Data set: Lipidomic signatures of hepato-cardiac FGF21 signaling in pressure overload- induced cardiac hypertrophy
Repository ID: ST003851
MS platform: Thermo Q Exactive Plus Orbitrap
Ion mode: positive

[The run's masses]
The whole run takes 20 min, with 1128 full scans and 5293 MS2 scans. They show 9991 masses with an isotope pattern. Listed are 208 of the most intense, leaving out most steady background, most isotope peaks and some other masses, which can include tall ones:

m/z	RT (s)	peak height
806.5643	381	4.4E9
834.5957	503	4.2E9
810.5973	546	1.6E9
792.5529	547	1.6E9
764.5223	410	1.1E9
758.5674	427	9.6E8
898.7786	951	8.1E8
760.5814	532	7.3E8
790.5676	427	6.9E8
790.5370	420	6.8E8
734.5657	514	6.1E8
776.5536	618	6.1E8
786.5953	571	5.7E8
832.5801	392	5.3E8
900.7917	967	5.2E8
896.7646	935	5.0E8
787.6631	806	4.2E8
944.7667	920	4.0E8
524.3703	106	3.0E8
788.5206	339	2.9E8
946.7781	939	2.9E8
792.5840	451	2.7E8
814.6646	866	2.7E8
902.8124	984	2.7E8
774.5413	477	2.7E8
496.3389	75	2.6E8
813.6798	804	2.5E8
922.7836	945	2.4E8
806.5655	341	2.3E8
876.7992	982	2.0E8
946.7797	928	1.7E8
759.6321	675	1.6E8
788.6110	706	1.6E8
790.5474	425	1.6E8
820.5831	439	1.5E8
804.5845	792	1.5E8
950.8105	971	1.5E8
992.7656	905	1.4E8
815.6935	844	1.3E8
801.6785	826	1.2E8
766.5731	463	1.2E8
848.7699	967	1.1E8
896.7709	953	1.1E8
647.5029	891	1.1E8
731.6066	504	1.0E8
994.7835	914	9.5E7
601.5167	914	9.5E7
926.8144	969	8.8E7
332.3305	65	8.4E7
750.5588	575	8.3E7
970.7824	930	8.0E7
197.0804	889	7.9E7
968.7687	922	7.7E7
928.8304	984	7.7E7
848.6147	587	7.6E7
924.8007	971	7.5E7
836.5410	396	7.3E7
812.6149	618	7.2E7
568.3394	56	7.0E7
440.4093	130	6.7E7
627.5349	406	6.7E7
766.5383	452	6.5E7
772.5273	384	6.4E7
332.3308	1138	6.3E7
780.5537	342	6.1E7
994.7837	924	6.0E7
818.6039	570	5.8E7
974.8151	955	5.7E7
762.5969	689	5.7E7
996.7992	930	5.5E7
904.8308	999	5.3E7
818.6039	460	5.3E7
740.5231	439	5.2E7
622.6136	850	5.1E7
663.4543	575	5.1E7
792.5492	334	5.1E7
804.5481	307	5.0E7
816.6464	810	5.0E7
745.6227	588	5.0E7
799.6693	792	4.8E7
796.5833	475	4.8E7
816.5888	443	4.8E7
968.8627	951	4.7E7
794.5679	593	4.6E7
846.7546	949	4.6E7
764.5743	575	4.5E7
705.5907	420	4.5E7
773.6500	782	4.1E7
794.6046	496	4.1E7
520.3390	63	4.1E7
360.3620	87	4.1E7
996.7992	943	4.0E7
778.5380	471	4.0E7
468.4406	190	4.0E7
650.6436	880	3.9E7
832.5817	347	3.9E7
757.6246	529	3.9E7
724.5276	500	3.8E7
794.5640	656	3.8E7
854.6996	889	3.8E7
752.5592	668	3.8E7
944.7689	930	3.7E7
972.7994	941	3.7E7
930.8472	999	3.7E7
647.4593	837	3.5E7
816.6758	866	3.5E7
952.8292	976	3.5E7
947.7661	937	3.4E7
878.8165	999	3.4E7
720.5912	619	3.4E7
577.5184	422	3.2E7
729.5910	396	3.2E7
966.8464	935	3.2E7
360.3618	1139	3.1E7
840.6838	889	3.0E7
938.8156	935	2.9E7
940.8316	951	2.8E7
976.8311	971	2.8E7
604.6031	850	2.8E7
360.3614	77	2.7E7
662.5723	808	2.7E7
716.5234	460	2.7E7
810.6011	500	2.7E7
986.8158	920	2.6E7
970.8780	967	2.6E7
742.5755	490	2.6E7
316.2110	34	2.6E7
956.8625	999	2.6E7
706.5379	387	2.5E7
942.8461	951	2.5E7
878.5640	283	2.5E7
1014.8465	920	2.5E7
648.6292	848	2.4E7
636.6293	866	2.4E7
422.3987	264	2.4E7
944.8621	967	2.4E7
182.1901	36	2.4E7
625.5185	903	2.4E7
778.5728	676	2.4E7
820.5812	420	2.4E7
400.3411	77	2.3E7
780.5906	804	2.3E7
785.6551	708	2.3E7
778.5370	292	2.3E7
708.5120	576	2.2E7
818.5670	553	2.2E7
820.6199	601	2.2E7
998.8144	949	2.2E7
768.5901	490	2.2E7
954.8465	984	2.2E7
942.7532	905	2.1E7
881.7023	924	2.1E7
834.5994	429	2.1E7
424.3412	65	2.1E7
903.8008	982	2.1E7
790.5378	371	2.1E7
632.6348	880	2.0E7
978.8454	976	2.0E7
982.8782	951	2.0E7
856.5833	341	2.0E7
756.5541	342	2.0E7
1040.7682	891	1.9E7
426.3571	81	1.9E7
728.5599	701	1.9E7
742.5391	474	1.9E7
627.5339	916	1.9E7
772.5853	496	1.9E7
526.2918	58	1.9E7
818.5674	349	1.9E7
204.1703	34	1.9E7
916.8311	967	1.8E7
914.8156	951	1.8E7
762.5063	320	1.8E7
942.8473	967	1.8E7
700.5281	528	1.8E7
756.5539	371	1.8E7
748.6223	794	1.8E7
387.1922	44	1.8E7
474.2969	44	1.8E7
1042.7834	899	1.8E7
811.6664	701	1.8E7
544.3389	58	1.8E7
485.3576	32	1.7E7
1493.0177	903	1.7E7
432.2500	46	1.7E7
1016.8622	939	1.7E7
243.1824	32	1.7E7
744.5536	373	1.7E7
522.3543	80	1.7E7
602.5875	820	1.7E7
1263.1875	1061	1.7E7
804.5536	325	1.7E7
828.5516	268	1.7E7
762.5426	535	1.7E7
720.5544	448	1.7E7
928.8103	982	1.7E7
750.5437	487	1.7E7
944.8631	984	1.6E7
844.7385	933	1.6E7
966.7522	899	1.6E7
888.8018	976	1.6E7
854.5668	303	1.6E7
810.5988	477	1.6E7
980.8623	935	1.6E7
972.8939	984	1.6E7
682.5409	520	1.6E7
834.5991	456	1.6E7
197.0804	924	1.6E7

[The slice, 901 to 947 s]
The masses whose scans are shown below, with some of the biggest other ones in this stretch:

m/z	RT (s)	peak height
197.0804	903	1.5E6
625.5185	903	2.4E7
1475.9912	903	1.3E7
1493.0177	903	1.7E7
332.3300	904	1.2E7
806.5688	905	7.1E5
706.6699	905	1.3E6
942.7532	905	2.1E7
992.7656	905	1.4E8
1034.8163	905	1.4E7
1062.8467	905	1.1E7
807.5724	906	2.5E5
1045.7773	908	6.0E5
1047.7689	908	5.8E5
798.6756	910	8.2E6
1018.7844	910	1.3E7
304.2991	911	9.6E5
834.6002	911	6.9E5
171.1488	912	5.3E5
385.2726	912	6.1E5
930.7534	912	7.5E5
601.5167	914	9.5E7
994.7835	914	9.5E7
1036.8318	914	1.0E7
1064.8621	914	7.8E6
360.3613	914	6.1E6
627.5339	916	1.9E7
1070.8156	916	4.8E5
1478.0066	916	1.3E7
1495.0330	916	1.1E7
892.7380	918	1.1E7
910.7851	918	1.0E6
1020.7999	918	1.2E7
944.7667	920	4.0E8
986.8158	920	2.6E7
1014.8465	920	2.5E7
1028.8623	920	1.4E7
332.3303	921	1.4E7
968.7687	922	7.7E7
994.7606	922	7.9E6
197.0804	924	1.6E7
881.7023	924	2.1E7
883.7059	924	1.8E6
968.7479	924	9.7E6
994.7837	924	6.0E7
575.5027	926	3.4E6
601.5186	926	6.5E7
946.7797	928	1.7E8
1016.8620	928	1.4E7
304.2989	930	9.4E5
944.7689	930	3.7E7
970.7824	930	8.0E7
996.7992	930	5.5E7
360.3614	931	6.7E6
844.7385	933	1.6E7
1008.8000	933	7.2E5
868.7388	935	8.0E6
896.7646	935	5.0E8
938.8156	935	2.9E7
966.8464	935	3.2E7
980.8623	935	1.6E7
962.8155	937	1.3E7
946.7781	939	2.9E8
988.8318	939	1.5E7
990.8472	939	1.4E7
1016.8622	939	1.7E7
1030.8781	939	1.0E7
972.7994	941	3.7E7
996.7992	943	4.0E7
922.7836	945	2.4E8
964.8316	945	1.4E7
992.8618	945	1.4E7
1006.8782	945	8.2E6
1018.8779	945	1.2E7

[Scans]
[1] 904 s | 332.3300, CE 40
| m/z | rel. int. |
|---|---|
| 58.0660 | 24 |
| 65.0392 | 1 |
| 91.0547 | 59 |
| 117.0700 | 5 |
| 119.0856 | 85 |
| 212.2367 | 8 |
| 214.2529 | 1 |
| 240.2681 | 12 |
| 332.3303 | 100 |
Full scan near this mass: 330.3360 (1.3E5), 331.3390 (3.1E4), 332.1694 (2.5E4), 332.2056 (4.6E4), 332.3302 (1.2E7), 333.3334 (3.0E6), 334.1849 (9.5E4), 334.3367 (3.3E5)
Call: Tentative composition C23H42N+. Estimated probability 0.79.
Assigned peaks: 58.0660 C3H8N+ | 91.0547 C7H7+ | 117.0700 C9H9+ | 119.0856 C9H11+ | 212.2367 C14H30N+ | 240.2681 C16H34N+ | 332.3303 C23H42N+ (precursor)

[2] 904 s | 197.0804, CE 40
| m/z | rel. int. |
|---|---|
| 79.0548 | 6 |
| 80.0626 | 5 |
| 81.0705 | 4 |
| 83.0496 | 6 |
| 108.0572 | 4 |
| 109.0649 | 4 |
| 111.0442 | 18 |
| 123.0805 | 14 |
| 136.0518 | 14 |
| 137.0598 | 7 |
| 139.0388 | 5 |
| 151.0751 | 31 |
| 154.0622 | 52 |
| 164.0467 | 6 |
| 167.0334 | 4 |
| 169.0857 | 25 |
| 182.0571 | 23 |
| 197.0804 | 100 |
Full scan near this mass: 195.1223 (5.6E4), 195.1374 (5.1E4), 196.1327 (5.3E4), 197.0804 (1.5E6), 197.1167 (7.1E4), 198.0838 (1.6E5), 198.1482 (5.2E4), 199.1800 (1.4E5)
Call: Composition C10H13O4+; not identified further. Estimated probability 1.00.
Assigned peaks: 79.0548 C6H7+ | 81.0705 C6H9+ | 83.0496 C5H7O+ | 109.0649 C7H9O+ | 111.0442 C6H7O2+ | 123.0805 C8H11O+ | 136.0518 C8H8O2+• | 137.0598 C8H9O2+ | 139.0388 C7H7O3+ | 151.0751 C9H11O2+ | 154.0622 C8H10O3+• | 164.0467 C9H8O3+• | 167.0334 C8H7O4+ | 169.0857 C9H13O3+ | 182.0571 C9H10O4+• | 197.0804 C10H13O4+ (precursor)

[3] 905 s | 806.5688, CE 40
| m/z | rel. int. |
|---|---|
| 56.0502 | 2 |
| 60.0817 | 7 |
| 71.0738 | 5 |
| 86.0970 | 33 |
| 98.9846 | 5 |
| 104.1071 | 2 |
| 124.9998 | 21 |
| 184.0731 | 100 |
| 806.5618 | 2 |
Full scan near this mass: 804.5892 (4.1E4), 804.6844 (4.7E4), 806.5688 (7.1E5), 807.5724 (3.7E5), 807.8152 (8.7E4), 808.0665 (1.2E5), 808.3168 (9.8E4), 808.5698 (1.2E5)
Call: PC 38:6, C46H80NO8P, [M+H]+; phosphatidylcholine by its class-specific fragments. Only the total of carbons and double bonds is known.
Assigned peaks: 60.0817 C3H10N+ | 86.0970 C5H12N+ | 98.9846 H4O4P+ | 124.9998 C2H6O4P+ | 184.0731 C5H15NO4P+

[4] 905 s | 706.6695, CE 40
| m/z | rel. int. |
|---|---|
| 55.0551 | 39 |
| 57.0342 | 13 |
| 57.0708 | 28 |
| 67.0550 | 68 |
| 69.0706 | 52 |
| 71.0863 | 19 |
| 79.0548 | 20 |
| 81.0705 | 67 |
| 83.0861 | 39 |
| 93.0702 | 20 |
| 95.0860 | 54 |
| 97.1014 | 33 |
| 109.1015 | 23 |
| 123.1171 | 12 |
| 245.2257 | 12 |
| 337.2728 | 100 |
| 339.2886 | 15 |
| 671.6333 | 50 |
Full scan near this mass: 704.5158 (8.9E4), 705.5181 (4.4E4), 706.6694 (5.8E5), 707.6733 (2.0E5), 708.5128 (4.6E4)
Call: Mass differences fit H2O + NH3 to 671.6333. Candidate ion formulas, none certain: C45H88NO4+ 0.86. Under C45H88NO4+: fragment formulas: 671.6333 C45H83O3+, 339.2886 C21H39O3+, 337.2728 C21H37O3+, 245.2257 C18H29+, 123.1171 C9H15+, 109.1015 C8H13+, 97.1014 C7H13+, 95.0860 C7H11+, 93.0702 C7H9+, 83.0861 C6H11+, 81.0705 C6H9+, 79.0548 C6H7+, 71.0863 C5H11+, 69.0706 C5H9+, 67.0550 C5H7+, 57.0708 C4H9+, 57.0342 C3H5O+, 55.0551 C4H7+. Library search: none.

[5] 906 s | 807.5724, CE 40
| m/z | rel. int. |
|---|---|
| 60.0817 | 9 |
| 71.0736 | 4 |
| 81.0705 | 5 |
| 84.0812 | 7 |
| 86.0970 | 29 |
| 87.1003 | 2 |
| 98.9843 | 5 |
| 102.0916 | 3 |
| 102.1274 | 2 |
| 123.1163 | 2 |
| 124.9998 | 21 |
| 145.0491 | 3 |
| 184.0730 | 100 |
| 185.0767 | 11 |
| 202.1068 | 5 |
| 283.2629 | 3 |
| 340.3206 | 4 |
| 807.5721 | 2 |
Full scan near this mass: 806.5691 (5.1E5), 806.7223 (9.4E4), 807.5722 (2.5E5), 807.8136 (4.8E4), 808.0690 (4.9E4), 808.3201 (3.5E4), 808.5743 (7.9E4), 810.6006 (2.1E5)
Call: Lipid PC 38:6 (C46H80NO8P, [M+H]+); chains and positions are not fixed. What was isolated is the M+1 isotope of that ion. Estimated probability 0.92.

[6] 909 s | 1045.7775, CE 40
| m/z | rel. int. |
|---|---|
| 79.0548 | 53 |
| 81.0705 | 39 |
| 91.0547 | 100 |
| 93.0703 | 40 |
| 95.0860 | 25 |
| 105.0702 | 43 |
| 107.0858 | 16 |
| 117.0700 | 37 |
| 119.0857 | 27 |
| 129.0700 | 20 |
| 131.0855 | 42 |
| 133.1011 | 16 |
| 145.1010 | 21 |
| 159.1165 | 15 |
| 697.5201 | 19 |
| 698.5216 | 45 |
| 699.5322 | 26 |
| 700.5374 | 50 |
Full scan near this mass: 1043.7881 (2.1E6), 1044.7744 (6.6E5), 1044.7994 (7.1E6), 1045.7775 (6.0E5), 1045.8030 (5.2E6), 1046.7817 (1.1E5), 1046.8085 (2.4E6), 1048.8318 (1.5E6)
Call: Fragments with one fitting formula: 159.1165 C12H15+, 145.1010 C11H13+, 133.1011 C10H13+, 131.0855 C10H11+, 129.0700 C10H9+, 119.0857 C9H11+, 117.0700 C9H9+, 107.0858 C8H11+, 105.0702 C8H9+, 95.0860 C7H11+, 93.0703 C7H9+, 91.0547 C7H7+, 81.0705 C6H9+, 79.0548 C6H7+. No confident formula. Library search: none. The spectrum may be mixed.

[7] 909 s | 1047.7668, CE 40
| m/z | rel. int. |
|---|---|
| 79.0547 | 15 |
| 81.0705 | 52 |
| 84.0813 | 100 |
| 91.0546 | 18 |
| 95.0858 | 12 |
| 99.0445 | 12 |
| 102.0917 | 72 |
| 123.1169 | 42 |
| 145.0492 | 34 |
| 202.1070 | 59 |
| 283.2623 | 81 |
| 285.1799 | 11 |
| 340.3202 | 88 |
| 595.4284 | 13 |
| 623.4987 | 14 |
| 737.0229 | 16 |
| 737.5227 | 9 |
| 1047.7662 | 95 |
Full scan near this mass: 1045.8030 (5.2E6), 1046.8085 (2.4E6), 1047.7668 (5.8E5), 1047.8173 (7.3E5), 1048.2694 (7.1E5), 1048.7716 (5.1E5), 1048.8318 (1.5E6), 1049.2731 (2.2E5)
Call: Fragments with one fitting formula: 123.1169 C9H15+, 95.0858 C7H11+, 91.0546 C7H7+, 84.0813 C5H10N+, 81.0705 C6H9+, 79.0547 C6H7+. No confident formula. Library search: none. The spectrum may be mixed.

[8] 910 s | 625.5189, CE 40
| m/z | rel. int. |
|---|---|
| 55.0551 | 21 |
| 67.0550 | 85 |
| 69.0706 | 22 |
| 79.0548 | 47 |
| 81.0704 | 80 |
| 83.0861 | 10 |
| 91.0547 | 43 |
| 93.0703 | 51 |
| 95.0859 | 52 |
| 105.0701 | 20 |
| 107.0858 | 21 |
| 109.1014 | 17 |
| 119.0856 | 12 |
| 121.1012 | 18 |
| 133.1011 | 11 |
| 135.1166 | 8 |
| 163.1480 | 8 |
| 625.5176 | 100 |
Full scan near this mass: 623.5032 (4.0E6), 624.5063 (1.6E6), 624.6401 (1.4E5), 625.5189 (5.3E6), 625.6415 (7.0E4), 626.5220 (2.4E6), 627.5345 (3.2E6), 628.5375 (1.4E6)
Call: Composition C41H69O4+; not identified further. Estimated probability 0.99. Class: Glycerolipids.
Assigned peaks: 55.0551 C4H7+ | 67.0550 C5H7+ | 69.0706 C5H9+ | 79.0548 C6H7+ | 81.0704 C6H9+ | 83.0861 C6H11+ | 91.0547 C7H7+ | 93.0703 C7H9+ | 95.0859 C7H11+ | 105.0701 C8H9+ | 107.0858 C8H11+ | 109.1014 C8H13+ | 119.0856 C9H11+ | 121.1012 C9H13+ | 133.1011 C10H13+ | 135.1166 C10H15+ | 163.1480 C12H19+ | 625.5176 C41H69O4+ (precursor)

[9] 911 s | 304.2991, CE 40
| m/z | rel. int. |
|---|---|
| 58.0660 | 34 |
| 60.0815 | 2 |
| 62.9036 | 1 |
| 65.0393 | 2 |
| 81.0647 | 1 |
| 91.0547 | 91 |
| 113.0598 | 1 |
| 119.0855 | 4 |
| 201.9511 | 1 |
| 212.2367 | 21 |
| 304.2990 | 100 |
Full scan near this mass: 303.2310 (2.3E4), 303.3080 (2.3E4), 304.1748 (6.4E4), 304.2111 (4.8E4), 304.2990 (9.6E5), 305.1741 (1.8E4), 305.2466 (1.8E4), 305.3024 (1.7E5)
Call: [M]+ of C21H38N: Benzododecinium, CCCCCCCCCCCC[N+](C)(C)Cc1ccccc1, or an isomer much like it. Estimated probability 0.97. Class: Benzene and substituted derivatives.
Assigned peaks: 58.0660 C3H8N+ | 91.0547 C7H7+ | 119.0855 C9H11+ | 212.2367 C14H30N+ | 304.2990 C21H38N+ (precursor)

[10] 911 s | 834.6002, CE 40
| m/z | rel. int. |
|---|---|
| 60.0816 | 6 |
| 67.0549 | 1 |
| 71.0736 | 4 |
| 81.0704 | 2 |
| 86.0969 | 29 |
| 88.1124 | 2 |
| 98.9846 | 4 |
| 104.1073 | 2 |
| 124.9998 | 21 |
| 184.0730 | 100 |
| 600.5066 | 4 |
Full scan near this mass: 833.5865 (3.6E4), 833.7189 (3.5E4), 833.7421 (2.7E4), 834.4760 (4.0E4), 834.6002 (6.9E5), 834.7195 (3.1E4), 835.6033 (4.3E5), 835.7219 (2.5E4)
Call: Level 3: PC 40:6 | C48H84NO8P | [M+H]+. Sum composition; the individual chains are not resolved.
Assigned peaks: 60.0816 C3H10N+ | 86.0969 C5H12N+ | 98.9846 H4O4P+ | 124.9998 C2H6O4P+ | 184.0730 C5H15NO4P+

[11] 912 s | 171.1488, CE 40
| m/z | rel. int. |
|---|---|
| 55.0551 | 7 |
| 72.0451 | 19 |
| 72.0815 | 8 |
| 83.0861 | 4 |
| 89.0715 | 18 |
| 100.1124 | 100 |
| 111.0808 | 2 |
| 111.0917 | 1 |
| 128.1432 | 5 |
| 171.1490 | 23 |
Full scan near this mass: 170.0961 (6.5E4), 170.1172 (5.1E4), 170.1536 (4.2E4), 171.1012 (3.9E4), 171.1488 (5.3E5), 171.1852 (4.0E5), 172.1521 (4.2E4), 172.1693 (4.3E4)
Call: Ion C9H19N2O+, likely [M+H]+ of C9H18N2O; structure open. Estimated probability 0.89.
Assigned peaks: 55.0551 C4H7+ | 72.0451 C3H6NO+ | 72.0815 C4H10N+ | 83.0861 C6H11+ | 89.0715 C3H9N2O+ | 100.1124 C6H14N+ | 128.1432 C8H18N+ | 171.1490 C9H19N2O+ (precursor)

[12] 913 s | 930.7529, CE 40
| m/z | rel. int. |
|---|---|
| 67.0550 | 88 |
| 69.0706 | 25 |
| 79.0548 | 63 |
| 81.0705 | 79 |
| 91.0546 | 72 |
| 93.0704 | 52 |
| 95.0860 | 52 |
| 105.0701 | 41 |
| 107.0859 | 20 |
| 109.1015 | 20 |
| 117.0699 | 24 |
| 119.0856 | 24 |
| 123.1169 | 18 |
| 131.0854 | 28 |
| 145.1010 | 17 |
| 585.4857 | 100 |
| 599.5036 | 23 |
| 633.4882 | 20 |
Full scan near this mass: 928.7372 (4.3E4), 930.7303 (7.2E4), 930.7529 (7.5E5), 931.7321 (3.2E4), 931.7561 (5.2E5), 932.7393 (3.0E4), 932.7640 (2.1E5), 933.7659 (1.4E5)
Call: Composition C60H100NO6+; not identified further. Estimated probability 0.95.
Assigned peaks: 67.0550 C5H7+ | 69.0706 C5H9+ | 79.0548 C6H7+ | 81.0705 C6H9+ | 91.0546 C7H7+ | 93.0704 C7H9+ | 95.0860 C7H11+ | 105.0701 C8H9+ | 107.0859 C8H11+ | 109.1015 C8H13+ | 117.0699 C9H9+ | 119.0856 C9H11+ | 123.1169 C9H15+ | 131.0854 C10H11+ | 145.1010 C11H13+ | 599.5036 C39H67O4+ | 633.4882 C42H65O4+

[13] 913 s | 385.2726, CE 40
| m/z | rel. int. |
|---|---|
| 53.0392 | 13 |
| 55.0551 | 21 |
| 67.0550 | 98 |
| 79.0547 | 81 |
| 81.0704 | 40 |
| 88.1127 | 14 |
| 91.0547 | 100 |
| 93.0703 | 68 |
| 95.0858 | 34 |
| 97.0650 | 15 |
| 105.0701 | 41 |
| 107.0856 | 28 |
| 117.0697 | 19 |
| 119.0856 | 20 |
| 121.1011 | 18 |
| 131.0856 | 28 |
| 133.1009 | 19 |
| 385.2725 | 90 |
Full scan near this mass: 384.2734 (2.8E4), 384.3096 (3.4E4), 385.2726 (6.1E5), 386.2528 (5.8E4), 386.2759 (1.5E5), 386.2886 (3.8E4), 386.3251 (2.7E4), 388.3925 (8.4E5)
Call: Composition C25H37O3+; not identified further. Estimated probability 0.99.
Assigned peaks: 53.0392 C4H5+ | 55.0551 C4H7+ | 67.0550 C5H7+ | 79.0547 C6H7+ | 81.0704 C6H9+ | 91.0547 C7H7+ | 93.0703 C7H9+ | 95.0858 C7H11+ | 97.0650 C6H9O+ | 105.0701 C8H9+ | 107.0856 C8H11+ | 117.0697 C9H9+ | 119.0856 C9H11+ | 121.1011 C9H13+ | 131.0856 C10H11+ | 133.1009 C10H13+ | 385.2725 C25H37O3+ (precursor)

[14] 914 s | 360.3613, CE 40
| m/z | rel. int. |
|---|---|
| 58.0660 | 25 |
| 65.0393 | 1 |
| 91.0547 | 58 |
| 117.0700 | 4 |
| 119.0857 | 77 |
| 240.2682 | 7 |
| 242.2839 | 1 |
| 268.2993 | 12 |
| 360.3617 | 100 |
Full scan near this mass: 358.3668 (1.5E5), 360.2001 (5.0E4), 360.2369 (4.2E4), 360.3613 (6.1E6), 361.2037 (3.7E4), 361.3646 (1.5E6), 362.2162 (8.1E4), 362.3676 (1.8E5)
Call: Ion C25H46N+, likely [M]+ of C25H46N; structure open. Estimated probability 0.97. Class: Benzene and substituted derivatives.
Assigned peaks: 58.0660 C3H8N+ | 91.0547 C7H7+ | 117.0700 C9H9+ | 119.0857 C9H11+ | 240.2682 C16H34N+ | 268.2993 C18H38N+ | 360.3617 C25H46N+ (precursor)
Candidates for C25H46N [M]+, with the chance of each: (4-ethylphenyl)methyl-dimethyl-tetradecylazanium, CCCCCCCCCCCCCC[N+](C)(C)Cc1ccc(CC)cc1 (49%) | Cetalkonium, CCCCCCCCCCCCCCCC[N+](C)(C)Cc1ccccc1 (13%) | other (38%)

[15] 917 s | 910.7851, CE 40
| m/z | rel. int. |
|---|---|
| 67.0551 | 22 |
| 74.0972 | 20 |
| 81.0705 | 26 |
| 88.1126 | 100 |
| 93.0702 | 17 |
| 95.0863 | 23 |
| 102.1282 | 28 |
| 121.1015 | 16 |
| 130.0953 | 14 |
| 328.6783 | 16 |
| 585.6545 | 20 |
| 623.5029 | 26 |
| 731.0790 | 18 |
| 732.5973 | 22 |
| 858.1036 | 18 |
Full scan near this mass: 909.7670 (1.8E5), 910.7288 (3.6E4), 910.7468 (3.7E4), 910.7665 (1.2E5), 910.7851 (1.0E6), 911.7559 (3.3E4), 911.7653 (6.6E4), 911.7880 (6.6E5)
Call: Composition C58H104NO6+; not identified further. Estimated probability 0.94. Class: Glycerolipids.
Assigned peaks: 67.0551 C5H7+ | 81.0705 C6H9+ | 93.0702 C7H9+ | 95.0863 C7H11+ | 121.1015 C9H13+ | 623.5029 C41H67O4+

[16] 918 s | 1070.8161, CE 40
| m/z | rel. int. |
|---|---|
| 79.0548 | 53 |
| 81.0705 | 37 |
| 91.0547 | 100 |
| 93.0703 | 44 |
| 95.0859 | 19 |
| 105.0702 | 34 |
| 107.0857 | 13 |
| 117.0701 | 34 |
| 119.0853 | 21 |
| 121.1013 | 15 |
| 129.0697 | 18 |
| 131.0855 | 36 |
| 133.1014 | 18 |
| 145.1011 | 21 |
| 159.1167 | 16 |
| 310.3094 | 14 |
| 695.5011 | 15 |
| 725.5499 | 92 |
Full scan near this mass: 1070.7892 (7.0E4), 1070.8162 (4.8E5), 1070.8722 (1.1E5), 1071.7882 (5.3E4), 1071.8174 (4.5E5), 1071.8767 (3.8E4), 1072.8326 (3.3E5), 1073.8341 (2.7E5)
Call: Precursor ion composition C71H108NO6+; no structure assigned.
Assigned peaks: 79.0548 C6H7+ | 81.0705 C6H9+ | 91.0547 C7H7+ | 93.0703 C7H9+ | 95.0859 C7H11+ | 105.0702 C8H9+ | 107.0857 C8H11+ | 117.0701 C9H9+ | 119.0853 C9H11+ | 121.1013 C9H13+ | 129.0697 C10H9+ | 131.0855 C10H11+ | 133.1014 C10H13+ | 145.1011 C11H13+ | 159.1167 C12H15+ | 725.5499 C49H73O4+

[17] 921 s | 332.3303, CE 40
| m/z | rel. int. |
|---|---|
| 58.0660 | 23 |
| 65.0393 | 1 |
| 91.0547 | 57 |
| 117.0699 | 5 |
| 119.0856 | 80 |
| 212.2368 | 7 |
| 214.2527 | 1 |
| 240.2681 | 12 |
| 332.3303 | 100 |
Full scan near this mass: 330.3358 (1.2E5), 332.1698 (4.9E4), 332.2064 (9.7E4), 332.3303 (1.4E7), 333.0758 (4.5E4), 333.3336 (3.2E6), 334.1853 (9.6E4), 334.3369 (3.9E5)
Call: Tentative composition C23H42N+. Estimated probability 0.79.
Assigned peaks: 58.0660 C3H8N+ | 91.0547 C7H7+ | 117.0699 C9H9+ | 119.0856 C9H11+ | 212.2368 C14H30N+ | 240.2681 C16H34N+ | 332.3303 C23H42N+ (precursor)

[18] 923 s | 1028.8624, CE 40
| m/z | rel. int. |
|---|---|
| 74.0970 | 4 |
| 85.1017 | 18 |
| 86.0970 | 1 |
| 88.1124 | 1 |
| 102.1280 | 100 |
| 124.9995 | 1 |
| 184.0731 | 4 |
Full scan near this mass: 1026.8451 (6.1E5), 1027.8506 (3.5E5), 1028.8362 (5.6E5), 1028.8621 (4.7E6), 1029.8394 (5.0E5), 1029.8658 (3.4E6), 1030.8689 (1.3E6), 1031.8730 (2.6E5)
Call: Tentative composition C67H114NO6+. The call may need more than this one scan. Estimated probability 0.63.
Assigned peaks: 85.1017 C6H13+

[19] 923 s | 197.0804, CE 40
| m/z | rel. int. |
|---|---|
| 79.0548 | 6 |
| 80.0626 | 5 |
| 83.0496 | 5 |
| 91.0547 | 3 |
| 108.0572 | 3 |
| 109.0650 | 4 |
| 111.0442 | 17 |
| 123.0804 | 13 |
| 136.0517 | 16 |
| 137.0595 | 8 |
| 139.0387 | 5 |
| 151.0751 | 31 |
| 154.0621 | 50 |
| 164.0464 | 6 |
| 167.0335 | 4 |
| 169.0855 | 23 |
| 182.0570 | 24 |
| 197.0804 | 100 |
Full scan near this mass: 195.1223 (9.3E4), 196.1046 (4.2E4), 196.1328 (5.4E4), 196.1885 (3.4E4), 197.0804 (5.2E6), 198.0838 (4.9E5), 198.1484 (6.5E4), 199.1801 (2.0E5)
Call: Composition C10H13O4+; not identified further. Estimated probability 1.00.
Assigned peaks: 79.0548 C6H7+ | 83.0496 C5H7O+ | 91.0547 C7H7+ | 109.0650 C7H9O+ | 111.0442 C6H7O2+ | 123.0804 C8H11O+ | 136.0517 C8H8O2+• | 137.0595 C8H9O2+ | 139.0387 C7H7O3+ | 151.0751 C9H11O2+ | 154.0621 C8H10O3+• | 164.0464 C9H8O3+• | 167.0335 C8H7O4+ | 169.0855 C9H13O3+ | 182.0570 C9H10O4+• | 197.0804 C10H13O4+ (precursor)

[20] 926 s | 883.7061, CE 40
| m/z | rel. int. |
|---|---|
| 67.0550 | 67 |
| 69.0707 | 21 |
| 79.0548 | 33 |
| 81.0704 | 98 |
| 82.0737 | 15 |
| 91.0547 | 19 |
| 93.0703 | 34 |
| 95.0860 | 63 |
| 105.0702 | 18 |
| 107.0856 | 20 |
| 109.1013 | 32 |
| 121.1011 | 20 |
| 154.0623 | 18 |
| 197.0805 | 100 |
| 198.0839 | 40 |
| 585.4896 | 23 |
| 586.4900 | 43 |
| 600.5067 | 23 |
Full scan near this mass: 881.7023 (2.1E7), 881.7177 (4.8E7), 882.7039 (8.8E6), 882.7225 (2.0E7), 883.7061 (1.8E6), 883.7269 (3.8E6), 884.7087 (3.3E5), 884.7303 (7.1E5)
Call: Fragments with one fitting formula: 121.1011 C9H13+, 109.1013 C8H13+, 107.0856 C8H11+, 105.0702 C8H9+, 95.0860 C7H11+, 93.0703 C7H9+, 91.0547 C7H7+, 81.0704 C6H9+, 79.0548 C6H7+, 69.0707 C5H9+, 67.0550 C5H7+. No confident formula. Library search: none. The spectrum may be mixed.

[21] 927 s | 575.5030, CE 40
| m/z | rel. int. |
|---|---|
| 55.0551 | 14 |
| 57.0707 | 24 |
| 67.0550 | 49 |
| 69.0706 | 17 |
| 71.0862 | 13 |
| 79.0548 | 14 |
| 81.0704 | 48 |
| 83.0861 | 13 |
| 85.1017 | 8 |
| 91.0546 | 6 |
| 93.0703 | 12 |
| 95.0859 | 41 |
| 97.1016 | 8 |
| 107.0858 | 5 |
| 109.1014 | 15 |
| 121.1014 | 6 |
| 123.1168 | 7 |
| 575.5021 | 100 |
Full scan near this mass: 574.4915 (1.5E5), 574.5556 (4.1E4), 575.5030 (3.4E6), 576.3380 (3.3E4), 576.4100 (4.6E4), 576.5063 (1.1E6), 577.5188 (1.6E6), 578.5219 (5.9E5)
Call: Composition C37H67O4+; not identified further. Estimated probability 1.00. Class: Glycerolipids.
Assigned peaks: 55.0551 C4H7+ | 57.0707 C4H9+ | 67.0550 C5H7+ | 69.0706 C5H9+ | 71.0862 C5H11+ | 79.0548 C6H7+ | 81.0704 C6H9+ | 83.0861 C6H11+ | 85.1017 C6H13+ | 91.0546 C7H7+ | 93.0703 C7H9+ | 95.0859 C7H11+ | 97.1016 C7H13+ | 107.0858 C8H11+ | 109.1014 C8H13+ | 121.1014 C9H13+ | 123.1168 C9H15+ | 575.5021 C37H67O4+ (precursor)

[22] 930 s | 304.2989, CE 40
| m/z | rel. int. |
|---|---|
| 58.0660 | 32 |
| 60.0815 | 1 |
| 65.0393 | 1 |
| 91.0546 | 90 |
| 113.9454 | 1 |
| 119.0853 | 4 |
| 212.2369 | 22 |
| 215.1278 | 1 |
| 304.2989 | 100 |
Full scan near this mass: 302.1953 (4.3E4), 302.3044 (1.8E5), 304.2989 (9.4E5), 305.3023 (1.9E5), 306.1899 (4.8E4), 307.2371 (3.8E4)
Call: [M]+ of C21H38N: Benzododecinium, CCCCCCCCCCCC[N+](C)(C)Cc1ccccc1, or an isomer much like it. Estimated probability 0.97. Class: Benzene and substituted derivatives.
Assigned peaks: 58.0660 C3H8N+ | 91.0546 C7H7+ | 119.0853 C9H11+ | 212.2369 C14H30N+ | 304.2989 C21H38N+ (precursor)

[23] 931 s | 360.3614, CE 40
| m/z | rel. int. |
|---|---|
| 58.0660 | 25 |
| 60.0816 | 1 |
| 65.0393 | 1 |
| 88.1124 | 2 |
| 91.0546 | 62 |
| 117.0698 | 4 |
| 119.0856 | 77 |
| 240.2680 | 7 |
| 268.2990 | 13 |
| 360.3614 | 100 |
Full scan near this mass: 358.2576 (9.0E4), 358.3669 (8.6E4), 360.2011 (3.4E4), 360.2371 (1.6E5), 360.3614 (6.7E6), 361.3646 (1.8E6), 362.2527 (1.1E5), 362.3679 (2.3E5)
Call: Ion C25H46N+, likely [M]+ of C25H46N; structure open. Estimated probability 0.97. Class: Benzene and substituted derivatives.
Assigned peaks: 58.0660 C3H8N+ | 91.0546 C7H7+ | 117.0698 C9H9+ | 119.0856 C9H11+ | 240.2680 C16H34N+ | 360.3614 C25H46N+ (precursor)
Candidates for C25H46N [M]+, with the chance of each: (4-ethylphenyl)methyl-dimethyl-tetradecylazanium, CCCCCCCCCCCCCC[N+](C)(C)Cc1ccc(CC)cc1 (49%) | Cetalkonium, CCCCCCCCCCCCCCCC[N+](C)(C)Cc1ccccc1 (13%) | other (38%)

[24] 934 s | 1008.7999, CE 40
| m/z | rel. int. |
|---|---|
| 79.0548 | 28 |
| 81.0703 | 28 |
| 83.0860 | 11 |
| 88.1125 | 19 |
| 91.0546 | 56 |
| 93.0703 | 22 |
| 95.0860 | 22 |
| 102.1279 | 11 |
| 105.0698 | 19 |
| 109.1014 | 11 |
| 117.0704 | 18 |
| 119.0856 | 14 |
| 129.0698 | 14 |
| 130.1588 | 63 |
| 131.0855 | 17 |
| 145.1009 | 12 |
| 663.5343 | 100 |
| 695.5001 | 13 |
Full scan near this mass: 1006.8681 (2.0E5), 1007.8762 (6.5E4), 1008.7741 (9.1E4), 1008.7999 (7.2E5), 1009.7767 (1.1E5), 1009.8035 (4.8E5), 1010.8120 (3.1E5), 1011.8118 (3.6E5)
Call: Tentative composition C66H106NO6+. Estimated probability 0.80. Class: Glycerolipids.
Assigned peaks: 79.0548 C6H7+ | 81.0703 C6H9+ | 83.0860 C6H11+ | 91.0546 C7H7+ | 93.0703 C7H9+ | 95.0860 C7H11+ | 105.0698 C8H9+ | 109.1014 C8H13+ | 117.0704 C9H9+ | 119.0856 C9H11+ | 129.0698 C10H9+ | 131.0855 C10H11+ | 145.1009 C11H13+ | 663.5343 C44H71O4+

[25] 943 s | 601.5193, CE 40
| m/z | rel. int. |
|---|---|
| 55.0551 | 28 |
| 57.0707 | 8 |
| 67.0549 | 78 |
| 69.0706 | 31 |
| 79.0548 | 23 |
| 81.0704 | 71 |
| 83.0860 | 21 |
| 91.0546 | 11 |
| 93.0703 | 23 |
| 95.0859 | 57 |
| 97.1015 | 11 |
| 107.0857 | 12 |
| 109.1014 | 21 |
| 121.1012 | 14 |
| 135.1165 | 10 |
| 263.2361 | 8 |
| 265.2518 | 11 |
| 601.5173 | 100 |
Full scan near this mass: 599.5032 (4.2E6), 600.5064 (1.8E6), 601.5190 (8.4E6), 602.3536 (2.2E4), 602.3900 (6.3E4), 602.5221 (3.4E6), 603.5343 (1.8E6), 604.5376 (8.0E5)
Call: Ion C39H69O4+, likely [M+H-H2O]+ of C39H70O5; structure open. Estimated probability 0.91. Class: Glycerolipids.
Assigned peaks: 55.0551 C4H7+ | 57.0707 C4H9+ | 67.0549 C5H7+ | 69.0706 C5H9+ | 79.0548 C6H7+ | 81.0704 C6H9+ | 83.0860 C6H11+ | 91.0546 C7H7+ | 93.0703 C7H9+ | 95.0859 C7H11+ | 97.1015 C7H13+ | 107.0857 C8H11+ | 109.1014 C8H13+ | 121.1012 C9H13+ | 135.1165 C10H15+ | 265.2518 C18H33O+ | 601.5173 C39H69O4+ (precursor)

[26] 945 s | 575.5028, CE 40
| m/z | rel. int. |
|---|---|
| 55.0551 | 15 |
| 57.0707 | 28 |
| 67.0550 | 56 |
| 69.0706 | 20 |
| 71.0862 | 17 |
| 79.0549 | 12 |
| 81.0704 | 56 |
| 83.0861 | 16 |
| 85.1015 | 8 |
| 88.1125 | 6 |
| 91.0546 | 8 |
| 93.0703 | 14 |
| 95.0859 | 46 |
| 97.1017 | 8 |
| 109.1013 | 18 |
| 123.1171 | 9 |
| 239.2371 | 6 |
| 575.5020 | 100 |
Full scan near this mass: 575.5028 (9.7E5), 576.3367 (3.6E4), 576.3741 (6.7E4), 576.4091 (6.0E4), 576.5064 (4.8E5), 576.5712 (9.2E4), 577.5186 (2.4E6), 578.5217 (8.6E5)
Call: Ion C37H67O4+, likely [M+H-H2O]+ of C37H68O5; structure open. Estimated probability 0.94. Class: Glycerolipids.
Assigned peaks: 55.0551 C4H7+ | 57.0707 C4H9+ | 67.0550 C5H7+ | 69.0706 C5H9+ | 71.0862 C5H11+ | 79.0549 C6H7+ | 81.0704 C6H9+ | 83.0861 C6H11+ | 85.1015 C6H13+ | 91.0546 C7H7+ | 93.0703 C7H9+ | 95.0859 C7H11+ | 97.1017 C7H13+ | 109.1013 C8H13+ | 123.1171 C9H15+ | 239.2371 C16H31O+ | 575.5020 C37H67O4+ (precursor)

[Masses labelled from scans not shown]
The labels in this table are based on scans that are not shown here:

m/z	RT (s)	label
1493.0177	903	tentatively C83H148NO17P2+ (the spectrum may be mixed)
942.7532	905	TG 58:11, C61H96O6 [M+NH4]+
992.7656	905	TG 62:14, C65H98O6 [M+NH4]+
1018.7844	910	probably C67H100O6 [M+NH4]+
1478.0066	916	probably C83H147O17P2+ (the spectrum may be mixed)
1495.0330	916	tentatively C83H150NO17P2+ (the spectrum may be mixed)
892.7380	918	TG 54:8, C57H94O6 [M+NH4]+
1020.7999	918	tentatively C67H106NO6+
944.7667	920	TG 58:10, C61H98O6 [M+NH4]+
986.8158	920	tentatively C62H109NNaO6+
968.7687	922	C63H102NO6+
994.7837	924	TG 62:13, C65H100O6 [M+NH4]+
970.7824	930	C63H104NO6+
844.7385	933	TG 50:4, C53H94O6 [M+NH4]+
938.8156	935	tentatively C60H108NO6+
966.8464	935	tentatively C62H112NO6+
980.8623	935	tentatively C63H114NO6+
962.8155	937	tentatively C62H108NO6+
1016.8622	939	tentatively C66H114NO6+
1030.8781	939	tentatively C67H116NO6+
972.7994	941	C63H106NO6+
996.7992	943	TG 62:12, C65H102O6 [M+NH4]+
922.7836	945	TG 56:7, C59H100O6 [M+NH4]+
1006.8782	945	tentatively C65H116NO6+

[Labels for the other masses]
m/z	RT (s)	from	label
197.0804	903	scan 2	C10H13O4+
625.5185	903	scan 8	C41H69O4+
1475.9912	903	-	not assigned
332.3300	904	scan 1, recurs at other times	tentatively C23H42N+ (perhaps background, or a peak's tail)
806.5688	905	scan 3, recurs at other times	PC 38:6, C46H80NO8P [M+H]+ (perhaps background, or a peak's tail)
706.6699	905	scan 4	not assigned
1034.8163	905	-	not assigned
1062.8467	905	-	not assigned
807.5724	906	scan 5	perhaps an isotope peak of C46H81NO8P+
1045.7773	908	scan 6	not assigned
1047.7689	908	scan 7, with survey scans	probably an isotope peak of 1045.7773
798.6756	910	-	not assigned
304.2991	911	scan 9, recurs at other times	Benzododecinium or an isomer, C21H38N [M]+, usually a lab contaminant (perhaps background, or a peak's tail)
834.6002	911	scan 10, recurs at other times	PC 40:6, C48H84NO8P [M+H]+ (perhaps background, or a peak's tail)
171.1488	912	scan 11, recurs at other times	probably C9H18N2O [M+H]+ (perhaps background, or a peak's tail)
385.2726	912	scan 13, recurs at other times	C25H37O3+ (perhaps background, or a peak's tail)
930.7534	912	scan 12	C60H100NO6+
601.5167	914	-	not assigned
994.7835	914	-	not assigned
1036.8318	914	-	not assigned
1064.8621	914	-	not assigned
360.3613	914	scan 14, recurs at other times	probably C25H46N [M]+ (perhaps background, or a peak's tail)
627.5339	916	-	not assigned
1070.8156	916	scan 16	C71H108NO6+
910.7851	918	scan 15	C58H104NO6+
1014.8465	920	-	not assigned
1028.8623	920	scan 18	tentatively C67H114NO6+
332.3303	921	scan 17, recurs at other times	tentatively C23H42N+ (perhaps background, or a peak's tail)
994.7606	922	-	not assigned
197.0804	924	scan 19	C10H13O4+
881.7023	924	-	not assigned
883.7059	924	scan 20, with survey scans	probably an isotope peak of 881.7023
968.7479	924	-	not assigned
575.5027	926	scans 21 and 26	probably C37H68O5 [M+H-H2O]+
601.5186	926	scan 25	probably C39H70O5 [M+H-H2O]+
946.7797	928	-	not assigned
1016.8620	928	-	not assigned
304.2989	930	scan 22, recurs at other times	Benzododecinium or an isomer, C21H38N [M]+, usually a lab contaminant (perhaps background, or a peak's tail)
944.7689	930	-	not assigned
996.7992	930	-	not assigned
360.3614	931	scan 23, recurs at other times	probably C25H46N [M]+ (perhaps background, or a peak's tail)
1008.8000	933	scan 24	tentatively C66H106NO6+
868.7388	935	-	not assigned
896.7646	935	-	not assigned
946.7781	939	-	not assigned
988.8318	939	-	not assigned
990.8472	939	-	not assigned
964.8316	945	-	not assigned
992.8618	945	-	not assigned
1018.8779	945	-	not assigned